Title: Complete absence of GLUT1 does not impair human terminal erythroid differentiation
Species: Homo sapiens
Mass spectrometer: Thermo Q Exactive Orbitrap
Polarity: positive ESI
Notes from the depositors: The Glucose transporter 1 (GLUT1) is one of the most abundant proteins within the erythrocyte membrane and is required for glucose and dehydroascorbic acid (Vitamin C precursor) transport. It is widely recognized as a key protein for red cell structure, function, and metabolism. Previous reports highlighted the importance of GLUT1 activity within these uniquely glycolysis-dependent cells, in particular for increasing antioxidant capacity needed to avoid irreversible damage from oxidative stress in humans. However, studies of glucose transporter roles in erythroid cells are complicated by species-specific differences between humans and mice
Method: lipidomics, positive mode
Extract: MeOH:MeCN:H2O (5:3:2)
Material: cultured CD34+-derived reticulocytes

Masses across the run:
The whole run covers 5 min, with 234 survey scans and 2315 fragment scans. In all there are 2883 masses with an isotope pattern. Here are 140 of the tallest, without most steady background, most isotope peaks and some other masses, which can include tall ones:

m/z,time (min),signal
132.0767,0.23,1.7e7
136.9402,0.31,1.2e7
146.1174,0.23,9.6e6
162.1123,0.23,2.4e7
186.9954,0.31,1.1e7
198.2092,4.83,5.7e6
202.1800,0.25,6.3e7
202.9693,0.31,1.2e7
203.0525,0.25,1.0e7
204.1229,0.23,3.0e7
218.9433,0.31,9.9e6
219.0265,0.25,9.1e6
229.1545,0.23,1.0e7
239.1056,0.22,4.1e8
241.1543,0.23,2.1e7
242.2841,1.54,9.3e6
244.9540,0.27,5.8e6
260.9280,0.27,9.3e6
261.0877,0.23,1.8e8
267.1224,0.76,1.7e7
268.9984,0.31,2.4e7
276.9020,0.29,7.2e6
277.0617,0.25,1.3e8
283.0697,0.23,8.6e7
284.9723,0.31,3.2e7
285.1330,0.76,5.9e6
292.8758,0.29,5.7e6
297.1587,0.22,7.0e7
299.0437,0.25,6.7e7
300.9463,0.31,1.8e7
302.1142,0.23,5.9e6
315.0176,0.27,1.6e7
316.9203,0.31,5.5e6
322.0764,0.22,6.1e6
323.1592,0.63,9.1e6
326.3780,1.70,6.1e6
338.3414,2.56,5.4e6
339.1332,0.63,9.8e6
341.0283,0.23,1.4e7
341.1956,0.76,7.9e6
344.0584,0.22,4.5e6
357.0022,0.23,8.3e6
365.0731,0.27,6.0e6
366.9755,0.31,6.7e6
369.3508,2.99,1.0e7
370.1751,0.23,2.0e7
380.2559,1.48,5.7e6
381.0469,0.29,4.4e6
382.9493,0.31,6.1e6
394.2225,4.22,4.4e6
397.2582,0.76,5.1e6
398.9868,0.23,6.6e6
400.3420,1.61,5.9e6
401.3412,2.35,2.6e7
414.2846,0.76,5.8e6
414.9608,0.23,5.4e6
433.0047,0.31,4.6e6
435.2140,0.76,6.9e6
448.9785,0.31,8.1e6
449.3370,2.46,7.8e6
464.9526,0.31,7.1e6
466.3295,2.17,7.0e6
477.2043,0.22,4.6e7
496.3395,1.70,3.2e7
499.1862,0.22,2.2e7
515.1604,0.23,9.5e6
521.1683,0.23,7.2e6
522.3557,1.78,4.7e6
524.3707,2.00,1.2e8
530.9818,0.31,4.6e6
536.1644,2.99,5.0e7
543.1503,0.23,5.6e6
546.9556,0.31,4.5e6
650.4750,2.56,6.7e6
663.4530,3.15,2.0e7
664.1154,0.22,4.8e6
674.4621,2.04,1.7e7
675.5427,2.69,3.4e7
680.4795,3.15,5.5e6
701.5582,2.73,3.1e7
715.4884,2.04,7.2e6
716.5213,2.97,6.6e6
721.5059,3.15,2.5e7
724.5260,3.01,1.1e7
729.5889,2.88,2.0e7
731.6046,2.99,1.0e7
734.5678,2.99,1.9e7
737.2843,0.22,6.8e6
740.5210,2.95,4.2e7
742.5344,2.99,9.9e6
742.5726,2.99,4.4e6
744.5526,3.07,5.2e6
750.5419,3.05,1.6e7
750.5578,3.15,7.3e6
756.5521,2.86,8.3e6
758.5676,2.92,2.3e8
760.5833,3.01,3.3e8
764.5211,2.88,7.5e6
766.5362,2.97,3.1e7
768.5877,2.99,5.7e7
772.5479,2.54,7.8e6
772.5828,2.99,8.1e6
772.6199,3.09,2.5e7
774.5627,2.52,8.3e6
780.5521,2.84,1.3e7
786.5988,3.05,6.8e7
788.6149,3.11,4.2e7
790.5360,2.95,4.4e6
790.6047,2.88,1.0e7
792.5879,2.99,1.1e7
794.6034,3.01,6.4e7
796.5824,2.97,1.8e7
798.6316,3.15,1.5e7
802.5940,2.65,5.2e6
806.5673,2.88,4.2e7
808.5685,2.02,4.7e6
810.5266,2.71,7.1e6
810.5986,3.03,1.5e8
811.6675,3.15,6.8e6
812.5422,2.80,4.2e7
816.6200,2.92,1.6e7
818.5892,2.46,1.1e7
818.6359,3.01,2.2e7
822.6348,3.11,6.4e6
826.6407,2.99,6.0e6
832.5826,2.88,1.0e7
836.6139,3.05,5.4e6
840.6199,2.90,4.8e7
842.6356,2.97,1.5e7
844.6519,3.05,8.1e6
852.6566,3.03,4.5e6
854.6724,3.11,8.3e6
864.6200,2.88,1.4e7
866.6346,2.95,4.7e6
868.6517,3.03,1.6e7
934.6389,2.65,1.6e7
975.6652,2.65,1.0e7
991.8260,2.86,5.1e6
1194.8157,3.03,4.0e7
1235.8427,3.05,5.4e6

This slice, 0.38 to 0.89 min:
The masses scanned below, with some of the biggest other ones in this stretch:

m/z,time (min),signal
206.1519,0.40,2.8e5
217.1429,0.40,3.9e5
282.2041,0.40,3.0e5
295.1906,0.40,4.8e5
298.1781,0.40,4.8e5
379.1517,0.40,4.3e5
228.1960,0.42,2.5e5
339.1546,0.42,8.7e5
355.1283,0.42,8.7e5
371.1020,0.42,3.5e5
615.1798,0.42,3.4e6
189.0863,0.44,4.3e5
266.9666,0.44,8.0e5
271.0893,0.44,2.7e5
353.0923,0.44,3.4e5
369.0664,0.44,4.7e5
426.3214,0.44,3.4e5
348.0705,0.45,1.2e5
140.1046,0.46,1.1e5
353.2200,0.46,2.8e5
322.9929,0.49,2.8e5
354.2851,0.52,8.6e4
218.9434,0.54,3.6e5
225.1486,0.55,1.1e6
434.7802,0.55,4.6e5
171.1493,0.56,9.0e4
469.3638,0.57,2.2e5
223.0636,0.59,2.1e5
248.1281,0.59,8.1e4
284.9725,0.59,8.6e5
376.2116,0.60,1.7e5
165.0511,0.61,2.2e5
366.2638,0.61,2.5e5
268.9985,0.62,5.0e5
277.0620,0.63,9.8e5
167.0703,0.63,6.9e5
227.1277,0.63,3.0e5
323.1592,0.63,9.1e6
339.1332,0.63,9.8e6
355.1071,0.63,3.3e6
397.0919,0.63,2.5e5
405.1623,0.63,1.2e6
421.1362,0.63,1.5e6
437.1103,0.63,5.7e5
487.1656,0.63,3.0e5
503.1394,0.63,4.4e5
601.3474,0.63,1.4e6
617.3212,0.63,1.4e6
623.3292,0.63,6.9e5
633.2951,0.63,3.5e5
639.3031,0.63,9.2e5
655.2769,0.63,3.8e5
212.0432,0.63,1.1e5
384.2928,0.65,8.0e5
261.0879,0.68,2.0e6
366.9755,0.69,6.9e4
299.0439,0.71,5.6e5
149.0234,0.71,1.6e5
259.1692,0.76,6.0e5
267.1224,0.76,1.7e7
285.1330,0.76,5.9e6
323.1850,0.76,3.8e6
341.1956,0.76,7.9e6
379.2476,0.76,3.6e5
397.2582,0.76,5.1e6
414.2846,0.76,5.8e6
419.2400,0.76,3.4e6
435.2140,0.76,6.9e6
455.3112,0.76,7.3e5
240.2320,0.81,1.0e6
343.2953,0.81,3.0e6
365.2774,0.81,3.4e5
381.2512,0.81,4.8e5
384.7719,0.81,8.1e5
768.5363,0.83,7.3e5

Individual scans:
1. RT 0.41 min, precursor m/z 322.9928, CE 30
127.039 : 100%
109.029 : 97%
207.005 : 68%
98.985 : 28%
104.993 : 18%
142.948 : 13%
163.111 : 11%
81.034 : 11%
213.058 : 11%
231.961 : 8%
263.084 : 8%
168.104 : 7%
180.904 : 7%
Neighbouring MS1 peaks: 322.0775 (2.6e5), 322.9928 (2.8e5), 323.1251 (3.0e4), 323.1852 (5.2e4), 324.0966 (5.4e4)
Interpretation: The ion is C6H13O11P2+. Class: Organooxygen compounds. This scan alone may not settle the call.
Fragment ions:
- m/z 81.034 C5H5O+
- m/z 98.985 H4O4P+
- m/z 109.029 C6H5O2+
- m/z 127.039 C6H7O3+

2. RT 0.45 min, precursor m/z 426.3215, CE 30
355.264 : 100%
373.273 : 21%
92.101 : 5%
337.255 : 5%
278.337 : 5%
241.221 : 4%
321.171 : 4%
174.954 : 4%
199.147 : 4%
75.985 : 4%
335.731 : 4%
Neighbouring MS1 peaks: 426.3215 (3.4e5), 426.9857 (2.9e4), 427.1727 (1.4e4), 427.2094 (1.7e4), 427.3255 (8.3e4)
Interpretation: Likely cholic acid, CC(CCC(=O)O)C1CCC2C3C(O)CC4CC(O)CCC4(C)C3CC(O)C12C or a close isomer (C24H40O5, [M+NH4]+). Class: Steroids and steroid derivatives. This scan alone may not settle the call.
Fragment ions:
- m/z 355.264 C24H35O2+
Ranked candidates for C24H40O5 [M+NH4]+:
- cholic acid, CC(CCC(=O)O)C1CCC2C3C(O)CC4CC(O)CCC4(C)C3CC(O)C12C 0.14
- 1beta,3alpha,7alpha-Trihydroxy-5beta-cholan-24-oic Acid, CC(CCC(=O)O)C1CCC2C3C(O)CC4CC(O)CC(O)C4(C)C3CCC12C 0.06
- avicholic acid, CC(CCC(=O)O)C1C(O)CC2C3C(O)CC4CC(O)CCC4(C)C3CCC21C 0.06
- CC(CCC(=O)O)C1CC(O)C2C3CCC4CC(O)CCC4(C)C3C(O)CC12C 0.04
- 3a,7a,14a-(OH)3-5b-cholanic acid, CC(CCC(=O)O)C1CCC2(O)C3C(O)CC4CC(O)CCC4(C)C3CCC12C 0.03
- something else 0.67

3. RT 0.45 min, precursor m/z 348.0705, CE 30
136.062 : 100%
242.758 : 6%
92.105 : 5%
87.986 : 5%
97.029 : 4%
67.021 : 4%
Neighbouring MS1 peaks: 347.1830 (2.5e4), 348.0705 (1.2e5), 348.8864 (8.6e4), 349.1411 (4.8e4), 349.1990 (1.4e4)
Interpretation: [M+H]+ of C10H14N5O7P; best candidate, uncertain: adenosine 5'-monophosphate, Nc1ncnc2c1ncn2C1OC(COP(=O)(O)O)C(O)C1O.
Fragment ions:
- m/z 97.029 C5H5O2+
Ranked candidates for C10H14N5O7P [M+H]+:
- adenosine 5'-monophosphate, Nc1ncnc2c1ncn2C1OC(COP(=O)(O)O)C(O)C1O 0.56
- 2'-Adenylic acid, Nc1ncnc2c1ncn2C1OC(CO)C(O)C1OP(=O)(O)O 0.04
- something else 0.40

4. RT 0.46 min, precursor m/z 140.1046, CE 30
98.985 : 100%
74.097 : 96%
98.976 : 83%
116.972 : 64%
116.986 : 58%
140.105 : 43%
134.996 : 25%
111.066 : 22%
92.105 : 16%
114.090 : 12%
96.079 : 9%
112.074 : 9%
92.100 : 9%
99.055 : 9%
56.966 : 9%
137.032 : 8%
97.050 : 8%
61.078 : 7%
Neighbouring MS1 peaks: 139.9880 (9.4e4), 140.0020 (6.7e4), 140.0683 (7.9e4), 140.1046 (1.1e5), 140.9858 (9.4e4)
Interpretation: Small ions: 74.097 C4H12N+. The spectrum may be mixed.

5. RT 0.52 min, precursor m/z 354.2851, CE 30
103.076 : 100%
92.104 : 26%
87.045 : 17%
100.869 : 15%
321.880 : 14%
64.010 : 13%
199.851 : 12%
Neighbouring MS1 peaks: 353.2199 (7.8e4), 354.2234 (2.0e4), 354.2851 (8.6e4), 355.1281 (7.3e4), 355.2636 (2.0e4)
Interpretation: Tentative composition C17H40NO6+. Class: Organooxygen compounds. This scan alone may not settle the call.
Fragment ions:
- m/z 87.045 C4H7O2+
- m/z 103.076 C5H11O2+
Ranked candidates for C17H36O6 [M+NH4]+:
- CCCCCCOCCOCCOCCOCCOCCOC 0.14
- something else 0.86

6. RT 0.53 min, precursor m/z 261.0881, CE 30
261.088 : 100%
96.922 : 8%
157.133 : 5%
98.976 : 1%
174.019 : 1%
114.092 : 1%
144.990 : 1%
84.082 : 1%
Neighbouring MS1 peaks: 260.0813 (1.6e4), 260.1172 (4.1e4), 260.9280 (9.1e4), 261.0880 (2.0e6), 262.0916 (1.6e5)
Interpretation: Tentative composition C8H18N2NaO4S+.

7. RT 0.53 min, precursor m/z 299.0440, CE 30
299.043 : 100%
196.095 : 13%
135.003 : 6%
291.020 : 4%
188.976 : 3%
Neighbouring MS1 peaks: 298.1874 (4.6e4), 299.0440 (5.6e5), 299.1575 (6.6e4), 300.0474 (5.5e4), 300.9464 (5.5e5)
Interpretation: Tentative composition C8H17KN2NaO4S+. This ion alone may not settle the call.
Fragment ions:
- m/z 196.095 C8H15NNaO3+
- m/z 299.043 C8H17KN2NaO4S+ (precursor)

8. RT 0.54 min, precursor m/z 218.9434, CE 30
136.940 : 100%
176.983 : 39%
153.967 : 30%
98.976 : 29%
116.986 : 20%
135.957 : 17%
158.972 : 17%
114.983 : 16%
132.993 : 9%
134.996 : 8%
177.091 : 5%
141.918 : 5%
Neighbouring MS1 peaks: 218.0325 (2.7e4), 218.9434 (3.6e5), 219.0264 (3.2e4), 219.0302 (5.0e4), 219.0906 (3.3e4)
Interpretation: Likely inorganic or metal-containing ion.

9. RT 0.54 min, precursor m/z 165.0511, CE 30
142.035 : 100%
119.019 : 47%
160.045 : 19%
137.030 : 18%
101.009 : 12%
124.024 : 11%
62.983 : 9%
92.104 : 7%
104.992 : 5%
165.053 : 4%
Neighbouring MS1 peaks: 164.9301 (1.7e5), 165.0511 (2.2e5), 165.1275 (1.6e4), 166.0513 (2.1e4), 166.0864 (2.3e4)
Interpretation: Reads as magnesium adduct ion (MgC6H9N2O2+). The spectrum may be mixed.

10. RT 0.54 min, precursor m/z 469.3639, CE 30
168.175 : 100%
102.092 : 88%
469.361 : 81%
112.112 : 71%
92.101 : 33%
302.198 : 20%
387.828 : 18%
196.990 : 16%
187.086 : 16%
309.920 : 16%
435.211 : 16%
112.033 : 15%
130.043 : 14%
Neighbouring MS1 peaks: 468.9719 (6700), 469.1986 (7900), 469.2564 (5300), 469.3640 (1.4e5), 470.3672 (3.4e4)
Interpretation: Small ions: 168.175 C11H22N+, 112.112 C7H14N+, 102.092 C5H12NO+. Tentative formulas, best first: C26H49N2O5+ 0.42.

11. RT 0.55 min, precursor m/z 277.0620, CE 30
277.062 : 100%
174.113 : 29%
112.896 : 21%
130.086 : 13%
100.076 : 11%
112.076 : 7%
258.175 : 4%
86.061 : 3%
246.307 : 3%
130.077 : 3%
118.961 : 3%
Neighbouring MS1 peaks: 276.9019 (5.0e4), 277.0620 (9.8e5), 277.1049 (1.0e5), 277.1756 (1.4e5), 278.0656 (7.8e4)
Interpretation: Likely 4-(2-Hydroxyethyl)-1-piperazineethanesulfonic acid, O=S(=O)(O)CCN1CCN(CCO)CC1 (C8H18N2O4S, [M+K]+). Class: Diazinanes. This ion alone may not settle the call.
Fragment ions:
- m/z 86.061 C4H8NO+
- m/z 100.076 C5H10NO+
- m/z 112.076 C6H10NO+
- m/z 130.086 C6H12NO2+
- m/z 174.113 C8H16NO3+
- m/z 277.062 C8H18KN2O4S+ (precursor)

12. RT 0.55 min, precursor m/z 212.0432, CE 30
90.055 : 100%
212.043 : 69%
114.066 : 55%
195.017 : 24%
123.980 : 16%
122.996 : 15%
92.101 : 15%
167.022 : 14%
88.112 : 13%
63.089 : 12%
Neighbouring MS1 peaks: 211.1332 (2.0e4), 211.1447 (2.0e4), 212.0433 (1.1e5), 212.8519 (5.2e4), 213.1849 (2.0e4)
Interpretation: Phosphocreatine, C4H10N3O5P, [M+H]+, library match (level 2). SMILES CN(CC(=O)O)C(=N)NP(=O)(O)O A positional isomer or stereoisomer could give the same spectrum. Belongs to Organic acids and derivatives / Carboxylic acids and derivatives.
Fragment ions:
- m/z 90.055 C3H8NO2+
- m/z 114.066 C4H8N3O+ (H3PO4 lost)
- m/z 123.980 CH3NO4P+ (C3H8N2O lost)
- m/z 167.022 C3H8N2O4P+ (CH3NO lost)
- m/z 195.017 C4H8N2O5P+ (NH3 lost)
- m/z 212.043 C4H11N3O5P+ (precursor)

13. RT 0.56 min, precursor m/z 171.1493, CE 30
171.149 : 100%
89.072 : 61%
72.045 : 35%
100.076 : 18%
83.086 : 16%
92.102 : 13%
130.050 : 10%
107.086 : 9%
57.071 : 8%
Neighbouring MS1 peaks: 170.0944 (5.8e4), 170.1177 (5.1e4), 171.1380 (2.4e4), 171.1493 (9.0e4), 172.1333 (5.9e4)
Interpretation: Tentatively 3-Cyclohexyl-1,1-dimethylurea, CN(C)C(=O)NC1CCCCC1 or a related isomer (C9H18N2O, [M+H]+).
Fragment ions:
- m/z 57.071 C4H9+
- m/z 72.045 C3H6NO+ (C6H13N lost)
- m/z 83.086 C6H11+ (C3H8N2O lost)
- m/z 89.072 C3H9N2O+ (C6H10 lost)
- m/z 100.076 C5H10NO+ (C4H9N lost)
- m/z 107.086 C8H11+
- m/z 171.149 C9H19N2O+ (precursor)
Ranked candidates for C9H18N2O [M+H]+:
- 3-Cyclohexyl-1,1-dimethylurea, CN(C)C(=O)NC1CCCCC1 0.38
- something else 0.62

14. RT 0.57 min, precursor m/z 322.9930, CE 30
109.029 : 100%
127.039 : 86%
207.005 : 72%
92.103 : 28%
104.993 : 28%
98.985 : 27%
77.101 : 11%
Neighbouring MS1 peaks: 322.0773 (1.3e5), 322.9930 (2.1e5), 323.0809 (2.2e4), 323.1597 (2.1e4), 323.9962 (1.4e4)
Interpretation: The ion is C6H13O11P2+. Class: Organooxygen compounds.
Fragment ions:
- m/z 98.985 H4O4P+
- m/z 109.029 C6H5O2+
- m/z 127.039 C6H7O3+

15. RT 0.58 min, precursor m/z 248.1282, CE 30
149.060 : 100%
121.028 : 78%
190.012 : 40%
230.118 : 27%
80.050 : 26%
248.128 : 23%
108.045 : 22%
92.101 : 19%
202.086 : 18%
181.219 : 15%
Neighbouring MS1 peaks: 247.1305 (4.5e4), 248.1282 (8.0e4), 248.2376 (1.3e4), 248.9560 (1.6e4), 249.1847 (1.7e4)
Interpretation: The ion is C14H18NO3+.
Fragment ions:
- m/z 80.050 C5H6N+
- m/z 108.045 C6H6NO+
- m/z 121.028 C7H5O2+
- m/z 149.060 C9H9O2+ (C5H9NO lost)
- m/z 230.118 C14H16NO2+ (H2O lost)
- m/z 248.128 C14H18NO3+ (precursor)

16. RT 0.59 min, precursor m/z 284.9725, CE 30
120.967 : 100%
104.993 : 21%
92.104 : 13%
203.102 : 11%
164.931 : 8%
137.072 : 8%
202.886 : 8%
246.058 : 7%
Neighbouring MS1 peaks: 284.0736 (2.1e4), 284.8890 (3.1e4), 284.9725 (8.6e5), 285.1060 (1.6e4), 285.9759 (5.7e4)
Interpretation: Reads as salt cluster ion (C4H9O8PNa3+).

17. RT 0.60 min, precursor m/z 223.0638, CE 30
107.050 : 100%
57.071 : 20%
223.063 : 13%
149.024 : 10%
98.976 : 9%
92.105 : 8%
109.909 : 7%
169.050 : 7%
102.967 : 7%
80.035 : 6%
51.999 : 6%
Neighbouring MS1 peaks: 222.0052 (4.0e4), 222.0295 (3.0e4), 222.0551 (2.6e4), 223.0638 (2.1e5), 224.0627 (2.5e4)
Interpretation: Small ions: 107.050 C7H7O+.

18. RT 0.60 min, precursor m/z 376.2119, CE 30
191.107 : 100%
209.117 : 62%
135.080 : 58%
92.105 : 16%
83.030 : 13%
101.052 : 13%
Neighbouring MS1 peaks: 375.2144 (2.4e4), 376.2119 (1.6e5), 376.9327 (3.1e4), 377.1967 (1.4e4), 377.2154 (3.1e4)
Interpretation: Likely Bisphenol A (2,3-dihydroxypropyl) glycidyl ether, CC(C)(c1ccc(OCC(O)CO)cc1)c1ccc(OCC2CO2)cc1 (C21H26O5, [M+NH4]+). This scan alone may not settle the call.
Fragment ions:
- m/z 135.080 C9H11O+
- m/z 191.107 C12H15O2+ from *C(C)(C)c1ccc(OCC2CO2)cc1
Ranked candidates:
- Bisphenol A (2,3-dihydroxypropyl) glycidyl ether, CC(C)(c1ccc(OCC(O)CO)cc1)c1ccc(OCC2CO2)cc1 as [M+NH4]+ 0.75
- COC(O)COc1ccc(C(C)(C)c2ccc(OCC3CO3)cc2)cc1 as [M+NH4]+ 0.12
- CC(C)(c1ccc(OCC(O)CN)cc1)c1ccc(OCC(O)CO)cc1 as [M+H]+ 0.03
- something else 0.10

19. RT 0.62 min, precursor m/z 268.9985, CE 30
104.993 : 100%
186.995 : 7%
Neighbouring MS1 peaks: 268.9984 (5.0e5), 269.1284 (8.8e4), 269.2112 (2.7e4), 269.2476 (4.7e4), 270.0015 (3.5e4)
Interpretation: Reads as salt cluster ion (C6H9O6Na4+).

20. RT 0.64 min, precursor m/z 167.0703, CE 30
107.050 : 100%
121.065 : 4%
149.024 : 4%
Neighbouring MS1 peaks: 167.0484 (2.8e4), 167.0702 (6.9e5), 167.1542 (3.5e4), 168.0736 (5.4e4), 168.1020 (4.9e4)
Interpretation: The ion is C9H11O3+.
Fragment ions:
- m/z 107.050 C7H7O+ (C2H4O2 lost)
- m/z 121.065 C8H9O+ (CH2O2 lost)

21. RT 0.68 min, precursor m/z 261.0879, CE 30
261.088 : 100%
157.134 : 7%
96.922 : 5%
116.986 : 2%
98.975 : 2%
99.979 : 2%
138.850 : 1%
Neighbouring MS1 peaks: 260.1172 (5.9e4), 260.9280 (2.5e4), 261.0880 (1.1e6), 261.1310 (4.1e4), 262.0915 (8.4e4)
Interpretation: Likely 4-(2-Hydroxyethyl)-1-piperazineethanesulfonic acid, O=S(=O)(O)CCN1CCN(CCO)CC1 (C8H18N2O4S, [M+Na]+). Class: Diazinanes. This ion alone may not settle the call.
Fragment ions:
- m/z 98.975 H3O4S+
- m/z 99.979 C3O4+•
- m/z 157.134 C8H17N2O+ from *CCN1CCN(CCO)CC1
- m/z 261.088 C8H18N2NaO4S+ (precursor)

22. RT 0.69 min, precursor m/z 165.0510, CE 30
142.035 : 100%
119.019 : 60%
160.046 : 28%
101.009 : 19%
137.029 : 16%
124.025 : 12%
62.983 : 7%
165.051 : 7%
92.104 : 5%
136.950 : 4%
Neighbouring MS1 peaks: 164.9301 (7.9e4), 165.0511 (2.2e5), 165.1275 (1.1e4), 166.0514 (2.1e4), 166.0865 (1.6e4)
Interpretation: Reads as magnesium adduct ion (MgC6H9N2O2+).

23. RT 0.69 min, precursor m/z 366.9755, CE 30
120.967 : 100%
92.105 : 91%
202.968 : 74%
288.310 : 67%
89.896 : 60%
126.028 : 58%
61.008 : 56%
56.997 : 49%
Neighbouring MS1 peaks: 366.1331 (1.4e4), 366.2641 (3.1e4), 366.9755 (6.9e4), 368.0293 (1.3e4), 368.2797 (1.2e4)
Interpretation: Reads as salt cluster ion (C6H12O10PNa4+). This scan alone may not settle the call.

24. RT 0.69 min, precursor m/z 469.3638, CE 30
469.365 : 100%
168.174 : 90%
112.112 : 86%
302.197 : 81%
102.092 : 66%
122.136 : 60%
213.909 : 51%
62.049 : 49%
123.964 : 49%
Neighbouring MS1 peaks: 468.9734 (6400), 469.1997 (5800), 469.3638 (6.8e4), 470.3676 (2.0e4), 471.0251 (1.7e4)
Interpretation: Tentative composition C26H49N2O5+. This scan alone may not settle the call.
Fragment ions:
- m/z 102.092 C5H12NO+
- m/z 112.112 C7H14N+
- m/z 168.174 C11H22N+
- m/z 302.197 C15H28NO5+
- m/z 469.365 C26H49N2O5+ (precursor)

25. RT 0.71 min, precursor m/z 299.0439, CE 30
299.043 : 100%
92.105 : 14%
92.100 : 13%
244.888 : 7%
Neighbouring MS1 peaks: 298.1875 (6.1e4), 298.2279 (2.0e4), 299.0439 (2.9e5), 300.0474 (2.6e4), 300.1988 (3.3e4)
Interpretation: Tentative composition C8H17KN2NaO4S+. This ion alone may not settle the call.

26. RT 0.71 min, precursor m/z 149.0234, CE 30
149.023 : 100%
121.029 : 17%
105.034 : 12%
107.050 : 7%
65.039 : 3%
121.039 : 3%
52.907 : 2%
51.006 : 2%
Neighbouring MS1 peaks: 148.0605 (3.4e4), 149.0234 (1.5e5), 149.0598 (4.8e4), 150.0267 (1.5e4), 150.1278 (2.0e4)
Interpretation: The ion is C8H5O3+.
Fragment ions:
- m/z 65.039 C5H5+ (C3O3 lost)
- m/z 105.034 C7H5O+ (CO2 lost)
- m/z 121.029 C7H5O2+ (CO lost)
- m/z 149.023 C8H5O3+ (precursor)

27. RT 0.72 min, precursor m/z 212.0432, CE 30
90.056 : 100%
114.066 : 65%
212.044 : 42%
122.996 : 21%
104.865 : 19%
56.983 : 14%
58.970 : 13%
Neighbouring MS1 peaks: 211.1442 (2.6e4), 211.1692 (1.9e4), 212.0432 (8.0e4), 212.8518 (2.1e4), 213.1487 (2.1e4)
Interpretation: Likely Phosphocreatine, CN(CC(=O)O)C(=N)NP(=O)(O)O (C4H10N3O5P, [M+H]+). Class: Carboxylic acids and derivatives.
Fragment ions:
- m/z 90.056 C3H8NO2+
- m/z 114.066 C4H8N3O+ (H3PO4 lost)
- m/z 212.044 C4H11N3O5P+ (precursor)
Ranked candidates for C4H10N3O5P [M+H]+:
- Phosphocreatine, CN(CC(=O)O)C(=N)NP(=O)(O)O 0.89
- something else 0.11

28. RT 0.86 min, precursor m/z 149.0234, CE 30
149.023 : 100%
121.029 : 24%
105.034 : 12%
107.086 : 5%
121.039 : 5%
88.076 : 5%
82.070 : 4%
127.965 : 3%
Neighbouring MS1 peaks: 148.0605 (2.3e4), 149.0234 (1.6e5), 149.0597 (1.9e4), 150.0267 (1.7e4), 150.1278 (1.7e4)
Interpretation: The ion is C8H5O3+.
Fragment ions:
- m/z 105.034 C7H5O+ (CO2 lost)
- m/z 121.029 C7H5O2+ (CO lost)
- m/z 149.023 C8H5O3+ (precursor)

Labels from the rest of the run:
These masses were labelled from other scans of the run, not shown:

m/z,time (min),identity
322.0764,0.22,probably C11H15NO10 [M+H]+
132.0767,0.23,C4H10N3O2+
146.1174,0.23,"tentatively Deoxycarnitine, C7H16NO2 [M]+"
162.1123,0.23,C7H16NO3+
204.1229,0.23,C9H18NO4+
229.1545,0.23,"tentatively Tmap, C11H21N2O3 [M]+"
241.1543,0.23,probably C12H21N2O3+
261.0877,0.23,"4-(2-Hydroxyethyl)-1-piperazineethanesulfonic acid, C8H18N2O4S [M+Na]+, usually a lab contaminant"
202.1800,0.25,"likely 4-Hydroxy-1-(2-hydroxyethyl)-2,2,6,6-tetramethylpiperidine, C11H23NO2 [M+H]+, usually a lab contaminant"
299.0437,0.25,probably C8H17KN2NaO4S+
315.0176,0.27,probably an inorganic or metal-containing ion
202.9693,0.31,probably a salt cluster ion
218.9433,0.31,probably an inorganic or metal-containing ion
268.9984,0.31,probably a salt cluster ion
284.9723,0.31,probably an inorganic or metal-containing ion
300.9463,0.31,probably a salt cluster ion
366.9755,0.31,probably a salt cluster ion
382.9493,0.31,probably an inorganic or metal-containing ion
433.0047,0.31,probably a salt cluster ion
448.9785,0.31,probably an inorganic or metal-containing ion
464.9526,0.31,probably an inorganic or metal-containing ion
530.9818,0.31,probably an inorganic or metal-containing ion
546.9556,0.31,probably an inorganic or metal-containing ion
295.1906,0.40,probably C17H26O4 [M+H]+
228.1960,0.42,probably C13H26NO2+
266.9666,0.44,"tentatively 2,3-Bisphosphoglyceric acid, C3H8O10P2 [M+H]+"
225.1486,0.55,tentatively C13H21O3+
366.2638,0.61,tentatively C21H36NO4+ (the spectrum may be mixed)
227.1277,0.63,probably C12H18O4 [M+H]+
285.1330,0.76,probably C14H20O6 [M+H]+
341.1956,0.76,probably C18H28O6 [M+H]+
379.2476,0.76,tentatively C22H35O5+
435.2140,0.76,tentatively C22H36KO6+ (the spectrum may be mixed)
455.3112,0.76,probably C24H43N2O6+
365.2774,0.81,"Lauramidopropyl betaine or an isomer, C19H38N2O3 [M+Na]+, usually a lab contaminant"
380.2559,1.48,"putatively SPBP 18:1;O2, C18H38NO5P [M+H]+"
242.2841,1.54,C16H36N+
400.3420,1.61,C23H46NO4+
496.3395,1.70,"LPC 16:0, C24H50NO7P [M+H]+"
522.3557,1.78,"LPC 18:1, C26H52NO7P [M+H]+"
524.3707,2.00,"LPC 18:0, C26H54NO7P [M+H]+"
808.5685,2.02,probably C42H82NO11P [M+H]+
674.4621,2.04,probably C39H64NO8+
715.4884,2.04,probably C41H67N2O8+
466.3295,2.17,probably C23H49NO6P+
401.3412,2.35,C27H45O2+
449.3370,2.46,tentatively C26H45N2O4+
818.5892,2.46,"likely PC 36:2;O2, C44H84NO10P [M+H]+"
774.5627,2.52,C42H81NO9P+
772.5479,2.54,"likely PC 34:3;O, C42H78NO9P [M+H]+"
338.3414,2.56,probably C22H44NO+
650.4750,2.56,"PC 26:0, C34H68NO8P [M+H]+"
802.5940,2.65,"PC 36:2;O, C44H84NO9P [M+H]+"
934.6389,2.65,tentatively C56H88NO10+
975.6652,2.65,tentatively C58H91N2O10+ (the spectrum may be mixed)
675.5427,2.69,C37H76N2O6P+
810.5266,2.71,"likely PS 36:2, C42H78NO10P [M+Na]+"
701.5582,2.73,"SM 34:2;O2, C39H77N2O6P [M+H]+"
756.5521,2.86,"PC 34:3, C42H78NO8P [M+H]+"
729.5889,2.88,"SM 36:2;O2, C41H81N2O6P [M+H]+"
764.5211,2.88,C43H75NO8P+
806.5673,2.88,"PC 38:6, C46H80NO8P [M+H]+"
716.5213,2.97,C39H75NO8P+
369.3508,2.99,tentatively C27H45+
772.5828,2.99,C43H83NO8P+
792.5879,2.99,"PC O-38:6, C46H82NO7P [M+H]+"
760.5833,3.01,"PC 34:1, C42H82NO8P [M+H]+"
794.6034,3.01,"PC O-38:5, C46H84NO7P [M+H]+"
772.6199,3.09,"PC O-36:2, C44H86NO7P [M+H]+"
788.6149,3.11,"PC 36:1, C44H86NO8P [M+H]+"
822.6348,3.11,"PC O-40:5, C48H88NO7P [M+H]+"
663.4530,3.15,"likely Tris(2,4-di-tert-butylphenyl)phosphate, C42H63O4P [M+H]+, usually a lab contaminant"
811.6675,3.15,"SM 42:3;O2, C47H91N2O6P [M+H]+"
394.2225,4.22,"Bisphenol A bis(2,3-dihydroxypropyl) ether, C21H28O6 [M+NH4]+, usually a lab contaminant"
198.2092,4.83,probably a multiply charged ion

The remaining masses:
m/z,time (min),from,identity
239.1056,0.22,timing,"probably [M+H]+ of the molecule that gives 261.0877 (C8H18N2O4S), usually a lab contaminant"
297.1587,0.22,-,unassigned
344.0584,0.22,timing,probably [M+Na]+ of the molecule that gives 322.0764 (C11H15NO10)
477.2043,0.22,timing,"probably [2M+H]+ of the molecule that gives 261.0877 (C8H18N2O4S), usually a lab contaminant"
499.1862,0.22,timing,"probably [2M+Na]+ of the molecule that gives 261.0877 (C8H18N2O4S), usually a lab contaminant"
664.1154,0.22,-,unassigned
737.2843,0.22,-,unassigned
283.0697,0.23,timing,"probably [M+2Na-H]+ of the molecule that gives 261.0877 (C8H18N2O4S), usually a lab contaminant"
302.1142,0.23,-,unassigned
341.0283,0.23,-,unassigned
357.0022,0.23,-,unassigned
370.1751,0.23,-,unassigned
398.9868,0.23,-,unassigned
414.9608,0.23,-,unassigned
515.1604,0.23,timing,"probably [2M+K]+ of the molecule that gives 261.0877 (C8H18N2O4S), usually a lab contaminant"
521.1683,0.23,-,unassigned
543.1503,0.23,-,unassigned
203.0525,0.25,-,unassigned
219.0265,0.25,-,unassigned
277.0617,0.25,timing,"probably [M+K]+ of the molecule that gives 261.0877 (C8H18N2O4S), usually a lab contaminant"
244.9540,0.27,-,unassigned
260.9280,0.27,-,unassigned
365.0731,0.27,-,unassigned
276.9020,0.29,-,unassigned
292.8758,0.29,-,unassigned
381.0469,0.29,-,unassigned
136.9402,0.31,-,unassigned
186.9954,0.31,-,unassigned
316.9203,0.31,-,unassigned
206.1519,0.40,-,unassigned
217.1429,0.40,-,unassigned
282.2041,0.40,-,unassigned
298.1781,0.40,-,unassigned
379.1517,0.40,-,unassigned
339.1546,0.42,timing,probably [M+2Na-H]+ of the molecule that gives 295.1906 (C17H26O4)
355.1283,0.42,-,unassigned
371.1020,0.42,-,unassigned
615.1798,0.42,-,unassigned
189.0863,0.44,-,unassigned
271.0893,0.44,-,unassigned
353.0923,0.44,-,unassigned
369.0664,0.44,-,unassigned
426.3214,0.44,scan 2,"likely cholic acid or an isomer, C24H40O5 [M+NH4]+"
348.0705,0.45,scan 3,"tentatively adenosine 5'-monophosphate, C10H14N5O7P [M+H]+"
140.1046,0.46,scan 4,unassigned
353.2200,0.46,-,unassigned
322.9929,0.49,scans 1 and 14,probably C6H13O11P2+
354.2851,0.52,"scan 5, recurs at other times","tentatively C17H40NO6+ (perhaps background, or a peak's tail)"
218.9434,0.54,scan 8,probably an inorganic or metal-containing ion
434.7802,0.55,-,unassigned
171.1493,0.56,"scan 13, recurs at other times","tentatively 3-Cyclohexyl-1,1-dimethylurea or an isomer, C9H18N2O [M+H]+ (perhaps background, or a peak's tail)"
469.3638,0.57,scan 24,tentatively C26H49N2O5+
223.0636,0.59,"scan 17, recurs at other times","unassigned (perhaps background, or a peak's tail)"
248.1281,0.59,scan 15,C14H18NO3+
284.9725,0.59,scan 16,probably a salt cluster ion
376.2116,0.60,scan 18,"likely Bisphenol A (2,3-dihydroxypropyl) glycidyl ether, C21H26O5 [M+NH4]+, usually a lab contaminant"
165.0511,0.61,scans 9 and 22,probably a magnesium adduct ion
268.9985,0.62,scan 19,probably a salt cluster ion
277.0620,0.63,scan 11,"likely 4-(2-Hydroxyethyl)-1-piperazineethanesulfonic acid, C8H18N2O4S [M+K]+, usually a lab contaminant"
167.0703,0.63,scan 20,C9H11O3+
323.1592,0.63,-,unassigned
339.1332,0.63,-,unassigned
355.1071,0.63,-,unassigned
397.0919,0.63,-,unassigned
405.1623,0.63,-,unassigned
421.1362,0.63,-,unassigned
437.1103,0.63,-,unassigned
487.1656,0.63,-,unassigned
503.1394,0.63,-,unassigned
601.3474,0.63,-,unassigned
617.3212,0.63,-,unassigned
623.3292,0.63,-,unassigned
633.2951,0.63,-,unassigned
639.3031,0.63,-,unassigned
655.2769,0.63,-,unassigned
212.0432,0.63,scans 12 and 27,"putatively Phosphocreatine, C4H10N3O5P [M+H]+"
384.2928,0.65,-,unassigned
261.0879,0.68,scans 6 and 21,"likely 4-(2-Hydroxyethyl)-1-piperazineethanesulfonic acid, C8H18N2O4S [M+Na]+, usually a lab contaminant"
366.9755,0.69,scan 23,probably a salt cluster ion
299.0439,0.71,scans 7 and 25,tentatively C8H17KN2NaO4S+
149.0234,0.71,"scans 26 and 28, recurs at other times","C8H5O3+ (perhaps background, or a peak's tail)"
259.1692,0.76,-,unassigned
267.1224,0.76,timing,probably [M+H-H2O]+ of the molecule that gives 285.1330 (C14H20O6)
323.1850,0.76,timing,probably [M+H-H2O]+ of the molecule that gives 341.1956 (C18H28O6)
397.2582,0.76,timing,probably [M+H]+ of the molecule that gives 435.2140 (tentatively C22H36O6)
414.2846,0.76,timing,probably [M+NH4]+ of the molecule that gives 435.2140 (tentatively C22H36O6)
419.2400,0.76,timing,probably [M+Na]+ of the molecule that gives 435.2140 (tentatively C22H36O6)
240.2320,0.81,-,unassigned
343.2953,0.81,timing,"probably [M+H]+ of the molecule that gives 365.2774 (Lauramidopropyl betaine or an isomer), usually a lab contaminant"
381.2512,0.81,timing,"probably [M+K]+ of the molecule that gives 365.2774 (Lauramidopropyl betaine or an isomer), usually a lab contaminant"
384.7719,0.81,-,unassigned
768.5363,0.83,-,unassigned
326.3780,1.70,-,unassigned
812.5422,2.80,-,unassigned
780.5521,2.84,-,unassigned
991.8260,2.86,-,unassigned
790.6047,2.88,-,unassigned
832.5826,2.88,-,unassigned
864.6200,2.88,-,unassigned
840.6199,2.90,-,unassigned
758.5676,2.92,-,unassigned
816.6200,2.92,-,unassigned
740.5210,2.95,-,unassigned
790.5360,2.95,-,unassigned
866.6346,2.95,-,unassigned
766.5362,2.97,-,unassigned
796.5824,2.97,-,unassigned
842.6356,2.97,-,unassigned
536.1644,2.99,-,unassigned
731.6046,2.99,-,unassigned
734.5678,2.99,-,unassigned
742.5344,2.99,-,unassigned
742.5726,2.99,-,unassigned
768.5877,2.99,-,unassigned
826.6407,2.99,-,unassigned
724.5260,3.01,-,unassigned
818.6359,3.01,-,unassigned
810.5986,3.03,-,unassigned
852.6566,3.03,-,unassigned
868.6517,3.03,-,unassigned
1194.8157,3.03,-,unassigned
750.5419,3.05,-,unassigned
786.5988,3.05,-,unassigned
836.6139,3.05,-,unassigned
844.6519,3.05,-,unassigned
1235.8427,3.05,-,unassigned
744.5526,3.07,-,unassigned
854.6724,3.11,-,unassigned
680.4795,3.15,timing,"probably [M+NH4]+ of the molecule that gives 663.4530 (likely Tris(2,4-di-tert-butylphenyl)phosphate), usually a lab contaminant"
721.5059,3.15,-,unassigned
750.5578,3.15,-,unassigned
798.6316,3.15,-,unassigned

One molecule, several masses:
- At 0.22 min, 2 masses probably come from one molecule, C11H15NO10: 322.0764 [M+H]+ and 344.0584 [M+Na]+.
- At 0.23 min, 7 masses probably come from one molecule, 4-(2-Hydroxyethyl)-1-piperazineethanesulfonic acid (C8H18N2O4S), usually a lab contaminant: 261.0877 [M+Na]+, 239.1056 [M+H]+, 277.0617 [M+K]+, 283.0697 [M+2Na-H]+, 477.2043 [2M+H]+, 499.1862 [2M+Na]+ and 515.1604 [2M+K]+.
- At 0.40 min, 2 masses probably come from one molecule, C17H26O4: 295.1906 [M+H]+ and 339.1546 [M+2Na-H]+.
- At 0.76 min, 2 masses probably come from one molecule, C18H28O6: 341.1956 [M+H]+ and 323.1850 [M+H-H2O]+.
- At 0.76 min, 2 masses probably come from one molecule, C14H20O6: 285.1330 [M+H]+ and 267.1224 [M+H-H2O]+.
- At 0.76 min, 4 masses probably come from one molecule, C22H36O6: 435.2140 [M+K]+, 397.2582 [M+H]+, 419.2400 [M+Na]+ and 414.2846 [M+NH4]+.
- At 0.81 min, 3 masses probably come from one molecule, Lauramidopropyl betaine or an isomer (C19H38N2O3), usually a lab contaminant: 365.2774 [M+Na]+, 343.2953 [M+H]+ and 381.2512 [M+K]+.
- At 3.15 min, 2 masses probably come from one molecule, likely Tris(2,4-di-tert-butylphenyl)phosphate (C42H63O4P), usually a lab contaminant: 663.4530 [M+H]+ and 680.4795 [M+NH4]+.